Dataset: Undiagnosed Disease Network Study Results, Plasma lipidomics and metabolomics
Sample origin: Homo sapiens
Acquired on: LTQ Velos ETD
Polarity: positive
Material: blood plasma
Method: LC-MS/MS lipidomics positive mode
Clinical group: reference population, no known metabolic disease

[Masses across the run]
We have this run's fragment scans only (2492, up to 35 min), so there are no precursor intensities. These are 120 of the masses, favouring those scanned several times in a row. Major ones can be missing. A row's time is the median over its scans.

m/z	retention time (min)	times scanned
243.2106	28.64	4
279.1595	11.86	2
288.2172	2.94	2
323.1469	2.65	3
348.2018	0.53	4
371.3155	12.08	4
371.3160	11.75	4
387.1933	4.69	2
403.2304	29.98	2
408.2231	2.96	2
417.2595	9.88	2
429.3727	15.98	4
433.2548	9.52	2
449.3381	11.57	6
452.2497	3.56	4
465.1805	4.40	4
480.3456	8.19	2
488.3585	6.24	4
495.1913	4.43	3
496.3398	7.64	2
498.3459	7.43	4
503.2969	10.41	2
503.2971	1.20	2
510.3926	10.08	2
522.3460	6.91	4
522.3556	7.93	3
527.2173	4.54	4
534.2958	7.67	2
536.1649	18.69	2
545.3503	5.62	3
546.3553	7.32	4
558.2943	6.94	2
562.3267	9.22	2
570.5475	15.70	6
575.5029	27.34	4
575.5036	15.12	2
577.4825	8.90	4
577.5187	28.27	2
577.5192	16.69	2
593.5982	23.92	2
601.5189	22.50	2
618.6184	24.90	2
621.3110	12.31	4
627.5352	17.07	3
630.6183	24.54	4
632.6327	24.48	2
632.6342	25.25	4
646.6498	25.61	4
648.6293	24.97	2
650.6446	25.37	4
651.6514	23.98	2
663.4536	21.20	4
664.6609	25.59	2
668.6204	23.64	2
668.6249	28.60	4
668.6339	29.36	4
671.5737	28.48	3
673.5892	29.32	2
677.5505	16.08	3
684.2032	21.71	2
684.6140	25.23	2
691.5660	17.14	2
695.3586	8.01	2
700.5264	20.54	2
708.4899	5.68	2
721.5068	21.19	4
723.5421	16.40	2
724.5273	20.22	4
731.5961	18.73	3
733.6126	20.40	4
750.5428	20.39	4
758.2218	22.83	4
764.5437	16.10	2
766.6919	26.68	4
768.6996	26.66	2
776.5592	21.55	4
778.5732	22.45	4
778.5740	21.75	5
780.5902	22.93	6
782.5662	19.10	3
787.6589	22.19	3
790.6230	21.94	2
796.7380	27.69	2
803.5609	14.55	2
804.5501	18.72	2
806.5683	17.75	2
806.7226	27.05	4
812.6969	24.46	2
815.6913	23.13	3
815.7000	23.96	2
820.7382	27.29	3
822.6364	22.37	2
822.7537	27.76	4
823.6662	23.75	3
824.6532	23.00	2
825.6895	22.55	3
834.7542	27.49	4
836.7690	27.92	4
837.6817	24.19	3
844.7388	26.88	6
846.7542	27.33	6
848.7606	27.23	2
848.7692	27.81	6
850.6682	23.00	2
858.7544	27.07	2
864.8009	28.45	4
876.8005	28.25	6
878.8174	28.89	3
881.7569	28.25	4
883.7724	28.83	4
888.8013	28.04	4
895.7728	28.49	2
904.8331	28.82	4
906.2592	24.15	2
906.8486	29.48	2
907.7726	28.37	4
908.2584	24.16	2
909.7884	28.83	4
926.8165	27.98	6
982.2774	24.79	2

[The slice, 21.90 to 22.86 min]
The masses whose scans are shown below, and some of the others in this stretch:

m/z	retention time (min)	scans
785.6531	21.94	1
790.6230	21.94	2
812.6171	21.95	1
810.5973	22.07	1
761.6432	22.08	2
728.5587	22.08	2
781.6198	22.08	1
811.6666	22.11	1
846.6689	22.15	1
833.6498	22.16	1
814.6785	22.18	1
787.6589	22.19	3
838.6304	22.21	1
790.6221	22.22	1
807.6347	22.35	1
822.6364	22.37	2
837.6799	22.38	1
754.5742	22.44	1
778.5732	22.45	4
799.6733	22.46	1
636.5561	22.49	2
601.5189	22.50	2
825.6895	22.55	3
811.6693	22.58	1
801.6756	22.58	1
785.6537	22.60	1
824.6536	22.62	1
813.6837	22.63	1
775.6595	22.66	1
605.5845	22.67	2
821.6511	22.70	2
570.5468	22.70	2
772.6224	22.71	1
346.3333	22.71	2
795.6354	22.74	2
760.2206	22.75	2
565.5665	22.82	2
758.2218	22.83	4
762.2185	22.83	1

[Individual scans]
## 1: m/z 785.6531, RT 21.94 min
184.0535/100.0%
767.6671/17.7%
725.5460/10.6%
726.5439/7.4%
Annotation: Composition C45H90N2O6P+; not identified further.

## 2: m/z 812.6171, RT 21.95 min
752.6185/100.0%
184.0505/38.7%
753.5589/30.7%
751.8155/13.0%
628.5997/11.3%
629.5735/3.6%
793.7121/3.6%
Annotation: Ion formula probably C46H87NO8P+. This scan alone may not settle the call.

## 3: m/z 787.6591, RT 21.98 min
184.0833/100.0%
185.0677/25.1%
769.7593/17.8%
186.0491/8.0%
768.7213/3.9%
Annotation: Ion formula probably C45H90N2O6P+. The selected precursor is its M+2 isotope peak.

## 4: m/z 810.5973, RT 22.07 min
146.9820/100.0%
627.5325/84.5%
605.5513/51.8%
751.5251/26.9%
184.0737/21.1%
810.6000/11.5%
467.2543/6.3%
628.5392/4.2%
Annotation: Composition C44H86NNaO8P+; not identified further. This scan alone may not settle the call. Confidence 0.91.
Annotated peaks:
- 146.9820: C2H5NaO4P+
- 467.2543: C23H41NaO6P+
- 628.5392: C35H76NNaO4P+
- 751.5251: C41H77NaO8P+ (loss of C3H9N)
- 810.6000: C44H86NNaO8P+ precursor

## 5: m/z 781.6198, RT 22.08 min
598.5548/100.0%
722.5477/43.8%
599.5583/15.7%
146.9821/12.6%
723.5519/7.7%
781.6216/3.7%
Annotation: Likely formula C43H87N2O6P ([M+Na]+, ion C43H87N2NaO6P+). Confidence 0.90.
Annotated peaks:
- 146.9821: C2H5NaO4P+
- 722.5477: C40H78NNaO6P+ (loss of C3H9N)
- 781.6216: C43H87N2NaO6P+ precursor

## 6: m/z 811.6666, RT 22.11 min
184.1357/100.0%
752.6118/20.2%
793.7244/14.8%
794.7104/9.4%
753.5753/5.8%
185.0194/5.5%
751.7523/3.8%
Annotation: Ion formula probably C47H92N2O6P+. This scan alone may not settle the call. Much of the strong signal is not assigned to this ion.

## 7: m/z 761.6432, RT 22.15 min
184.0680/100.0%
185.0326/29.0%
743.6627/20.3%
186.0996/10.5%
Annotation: Ion formula probably C43H88N2O6P+. The selected precursor is its M+2 isotope peak.

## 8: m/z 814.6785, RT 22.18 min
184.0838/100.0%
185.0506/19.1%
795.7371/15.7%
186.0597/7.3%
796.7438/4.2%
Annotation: Ion formula probably C46H93N3O6P+. Another ion of the same compound would help confirm this. Confidence 0.53.
Annotated peaks:
- 184.0838: C4H15N3O3P+

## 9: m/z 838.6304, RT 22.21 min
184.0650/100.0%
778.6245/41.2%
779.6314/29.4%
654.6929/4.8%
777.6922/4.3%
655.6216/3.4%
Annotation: Ion formula probably C48H89NO8P+. Confidence 0.53.
Annotated peaks:
- 654.6929: C46H88N+
- 778.6245: C47H87O6P+•
- 779.6314: C47H88O6P+ (loss of CHNO2)

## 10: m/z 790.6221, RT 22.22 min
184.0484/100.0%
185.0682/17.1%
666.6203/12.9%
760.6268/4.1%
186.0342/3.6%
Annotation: Ion formula probably C44H87NO8P+. The selected precursor is its M+2 isotope peak.

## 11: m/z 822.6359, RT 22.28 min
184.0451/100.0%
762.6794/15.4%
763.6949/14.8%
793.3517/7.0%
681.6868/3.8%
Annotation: Ion formula probably C48H89NO7P+. This scan alone may not settle the call.

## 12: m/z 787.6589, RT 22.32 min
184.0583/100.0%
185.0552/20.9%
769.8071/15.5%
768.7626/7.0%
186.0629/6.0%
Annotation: Ion formula probably C45H90N2O6P+. The selected precursor is its M+2 isotope peak.

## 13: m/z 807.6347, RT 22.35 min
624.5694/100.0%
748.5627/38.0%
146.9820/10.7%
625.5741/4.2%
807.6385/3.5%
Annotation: A weak lead: SM 40:2;O2, C45H89N2O6P, [M+Na]+. Confidence 0.51.
Annotated peaks:
- 146.9820: C2H5NaO4P+
- 748.5627: C42H80NNaO6P+ (loss of C3H9N)
- 807.6385: C45H89N2NaO6P+ precursor

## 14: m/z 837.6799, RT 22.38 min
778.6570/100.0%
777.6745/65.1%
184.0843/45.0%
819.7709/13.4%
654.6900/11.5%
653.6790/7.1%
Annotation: Ion formula probably C49H94N2O6P+. This scan alone may not settle the call.

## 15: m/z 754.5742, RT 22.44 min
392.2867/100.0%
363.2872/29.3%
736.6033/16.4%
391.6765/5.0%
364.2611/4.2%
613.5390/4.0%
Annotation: Composition C43H81NO7P+; not identified further. This scan alone may not settle the call.

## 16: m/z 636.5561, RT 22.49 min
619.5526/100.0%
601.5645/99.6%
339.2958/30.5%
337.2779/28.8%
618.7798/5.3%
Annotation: Reads as inorganic or metal-containing ion. Confidence 0.80.

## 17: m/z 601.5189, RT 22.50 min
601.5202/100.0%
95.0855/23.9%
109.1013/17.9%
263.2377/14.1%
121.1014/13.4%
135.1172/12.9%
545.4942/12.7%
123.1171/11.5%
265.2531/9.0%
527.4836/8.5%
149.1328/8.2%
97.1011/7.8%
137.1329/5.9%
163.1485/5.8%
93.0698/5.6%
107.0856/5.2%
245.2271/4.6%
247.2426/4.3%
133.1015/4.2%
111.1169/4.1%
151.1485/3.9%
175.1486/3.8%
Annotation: Ion formula probably C39H69O4+. Confidence 0.85.
Annotated peaks:
- 93.0698: C7H9+
- 95.0855: C7H11+
- 97.1011: C7H13+
- 107.0856: C8H11+
- 109.1013: C8H13+
- 111.1169: C8H15+
- 121.1014: C9H13+
- 123.1171: C9H15+
- 133.1015: C10H13+
- 135.1172: C10H15+
- 137.1329: C10H17+
- 149.1328: C11H17+
- 151.1485: C11H19+
- 163.1485: C12H19+
- 175.1486: C13H19+
- 245.2271: C18H29+
- 247.2426: C18H31+
- 263.2377: C18H31O+
- 265.2531: C18H33O+
- 527.4836: C36H63O2+ (loss of C3H6O2)
- 545.4942: C36H65O3+ (loss of C3H4O)
- 601.5202: C39H69O4+ precursor

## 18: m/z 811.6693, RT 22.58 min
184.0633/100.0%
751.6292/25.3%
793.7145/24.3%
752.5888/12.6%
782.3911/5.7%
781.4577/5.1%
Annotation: Probably SM 42:3;O2, C47H91N2O6P, as [M+H]+. This scan alone may not settle the call. Confidence 0.75.
Annotated peaks:
- 184.0633: C11H8N2O+•

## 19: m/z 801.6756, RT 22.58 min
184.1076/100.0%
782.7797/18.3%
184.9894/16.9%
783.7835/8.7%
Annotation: Ion formula probably C46H92N2O6P+. The selected precursor is its M+2 isotope peak.

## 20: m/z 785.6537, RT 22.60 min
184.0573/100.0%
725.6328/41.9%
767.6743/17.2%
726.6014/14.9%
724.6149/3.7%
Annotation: Ion formula probably C45H90N2O6P+. Much of the strong signal is not assigned to this ion.

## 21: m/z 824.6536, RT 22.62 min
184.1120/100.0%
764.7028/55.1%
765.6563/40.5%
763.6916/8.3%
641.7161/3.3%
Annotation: A weak lead: PC 40:2, C48H92NO8P, [M+H-H2O]+. Confidence 0.58.
Annotated peaks:
- 184.1120: C13H14N+
- 765.6563: C47H90O5P+ (loss of CHNO2)

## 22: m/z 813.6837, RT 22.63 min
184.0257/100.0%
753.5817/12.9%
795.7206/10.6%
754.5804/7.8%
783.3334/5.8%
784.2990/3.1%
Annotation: Ion formula probably C47H94N2O6P+. This scan alone may not settle the call.

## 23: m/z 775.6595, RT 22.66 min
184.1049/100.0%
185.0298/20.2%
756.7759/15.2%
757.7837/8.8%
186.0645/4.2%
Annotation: Ion formula probably C44H90N2O6P+. The selected precursor is its M+2 isotope peak.

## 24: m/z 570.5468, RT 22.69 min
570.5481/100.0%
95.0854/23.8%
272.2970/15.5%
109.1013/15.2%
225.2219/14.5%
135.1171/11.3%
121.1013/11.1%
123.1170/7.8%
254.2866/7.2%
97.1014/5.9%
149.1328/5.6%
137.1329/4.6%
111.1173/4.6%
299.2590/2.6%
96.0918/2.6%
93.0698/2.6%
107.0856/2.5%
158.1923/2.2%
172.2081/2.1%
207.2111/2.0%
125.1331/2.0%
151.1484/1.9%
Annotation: Ion formula probably C35H72NO4+. This scan alone may not settle the call. Confidence 0.78.
Annotated peaks:
- 93.0698: C7H9+
- 95.0854: C7H11+
- 97.1014: C7H13+
- 107.0856: C8H11+
- 109.1013: C8H13+
- 111.1173: C8H15+
- 121.1013: C9H13+
- 123.1170: C9H15+
- 125.1331: C9H17+
- 135.1171: C10H15+
- 137.1329: C10H17+
- 149.1328: C11H17+
- 151.1484: C11H19+
- 207.2111: C15H27+
- 225.2219: C15H29O+
- 299.2590: C18H35O3+
- 570.5481: C35H72NO4+ precursor

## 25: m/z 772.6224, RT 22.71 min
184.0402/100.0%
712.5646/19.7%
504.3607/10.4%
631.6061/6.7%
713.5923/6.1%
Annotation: Ion formula probably C44H87NO7P+.
Annotated peaks:
- 184.0402: C11H6NO2+
- 712.5646: C41H79NO6P+ (loss of C3H8O)

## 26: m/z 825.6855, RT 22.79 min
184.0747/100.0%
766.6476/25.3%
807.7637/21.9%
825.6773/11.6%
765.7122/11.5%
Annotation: Formula only (level 4): ion C48H94N2O6P+; adduct uncertain.
Annotated peaks:
- 766.6476: C46H89NO5P+ (loss of C2H5NO)
- 825.6773: C48H94N2O6P+ precursor

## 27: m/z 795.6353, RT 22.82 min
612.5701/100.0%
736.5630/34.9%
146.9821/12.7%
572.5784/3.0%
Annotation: Likely formula C44H89N2O6P ([M+Na]+, ion C44H89N2NaO6P+). Confidence 0.76.
Annotated peaks:
- 146.9821: C2H5NaO4P+
- 736.5630: C41H80NNaO6P+ (loss of C3H9N)

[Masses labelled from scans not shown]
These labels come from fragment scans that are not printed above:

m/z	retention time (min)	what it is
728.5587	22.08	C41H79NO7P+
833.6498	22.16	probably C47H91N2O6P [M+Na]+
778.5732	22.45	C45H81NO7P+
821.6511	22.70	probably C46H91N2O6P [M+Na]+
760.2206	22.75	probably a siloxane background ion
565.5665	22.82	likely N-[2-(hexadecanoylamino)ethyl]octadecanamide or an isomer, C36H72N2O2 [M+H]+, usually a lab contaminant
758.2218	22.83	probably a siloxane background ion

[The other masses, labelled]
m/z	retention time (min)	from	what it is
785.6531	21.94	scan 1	probably C45H90N2O6P+
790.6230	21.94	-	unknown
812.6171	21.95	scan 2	tentatively C46H87NO8P+
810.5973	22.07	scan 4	probably C44H86NNaO8P+
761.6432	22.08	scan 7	perhaps an isotope peak of C43H88N2O6P+
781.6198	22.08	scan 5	probably C43H87N2O6P [M+Na]+
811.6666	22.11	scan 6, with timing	probably [M+H]+ of the molecule that gives 833.6498 (C47H91N2O6P)
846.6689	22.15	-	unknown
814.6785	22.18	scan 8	tentatively C46H93N3O6P+
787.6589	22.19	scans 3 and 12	perhaps an isotope peak of C45H90N2O6P+
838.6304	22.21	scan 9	tentatively C48H89NO8P+
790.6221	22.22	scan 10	perhaps an isotope peak of C44H87NO8P+
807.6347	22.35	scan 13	tentatively SM 40:2;O2, C45H89N2O6P [M+Na]+
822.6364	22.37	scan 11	tentatively C48H89NO7P+
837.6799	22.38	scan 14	tentatively C49H94N2O6P+
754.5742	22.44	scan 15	probably C43H81NO7P+
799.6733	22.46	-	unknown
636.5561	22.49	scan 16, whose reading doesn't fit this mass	unknown
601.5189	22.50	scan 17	tentatively C39H69O4+
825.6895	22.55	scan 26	C48H94N2O6P+
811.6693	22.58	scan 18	likely SM 42:3;O2, C47H91N2O6P [M+H]+
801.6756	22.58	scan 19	perhaps an isotope peak of C46H92N2O6P+
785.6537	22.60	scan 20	tentatively C45H90N2O6P+ (the spectrum may be mixed)
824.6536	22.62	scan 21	tentatively PC 40:2, C48H92NO8P [M+H-H2O]+
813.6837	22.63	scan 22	tentatively C47H94N2O6P+
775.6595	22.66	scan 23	perhaps an isotope peak of C44H90N2O6P+
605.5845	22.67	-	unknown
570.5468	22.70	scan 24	tentatively C35H72NO4+
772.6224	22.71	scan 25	tentatively C44H87NO7P+
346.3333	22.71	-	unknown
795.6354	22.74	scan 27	probably C44H89N2O6P [M+Na]+
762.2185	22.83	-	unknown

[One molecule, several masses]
- At 22.16 min, 2 masses probably come from one molecule, C47H91N2O6P: 833.6498 [M+Na]+ and 811.6666 [M+H]+.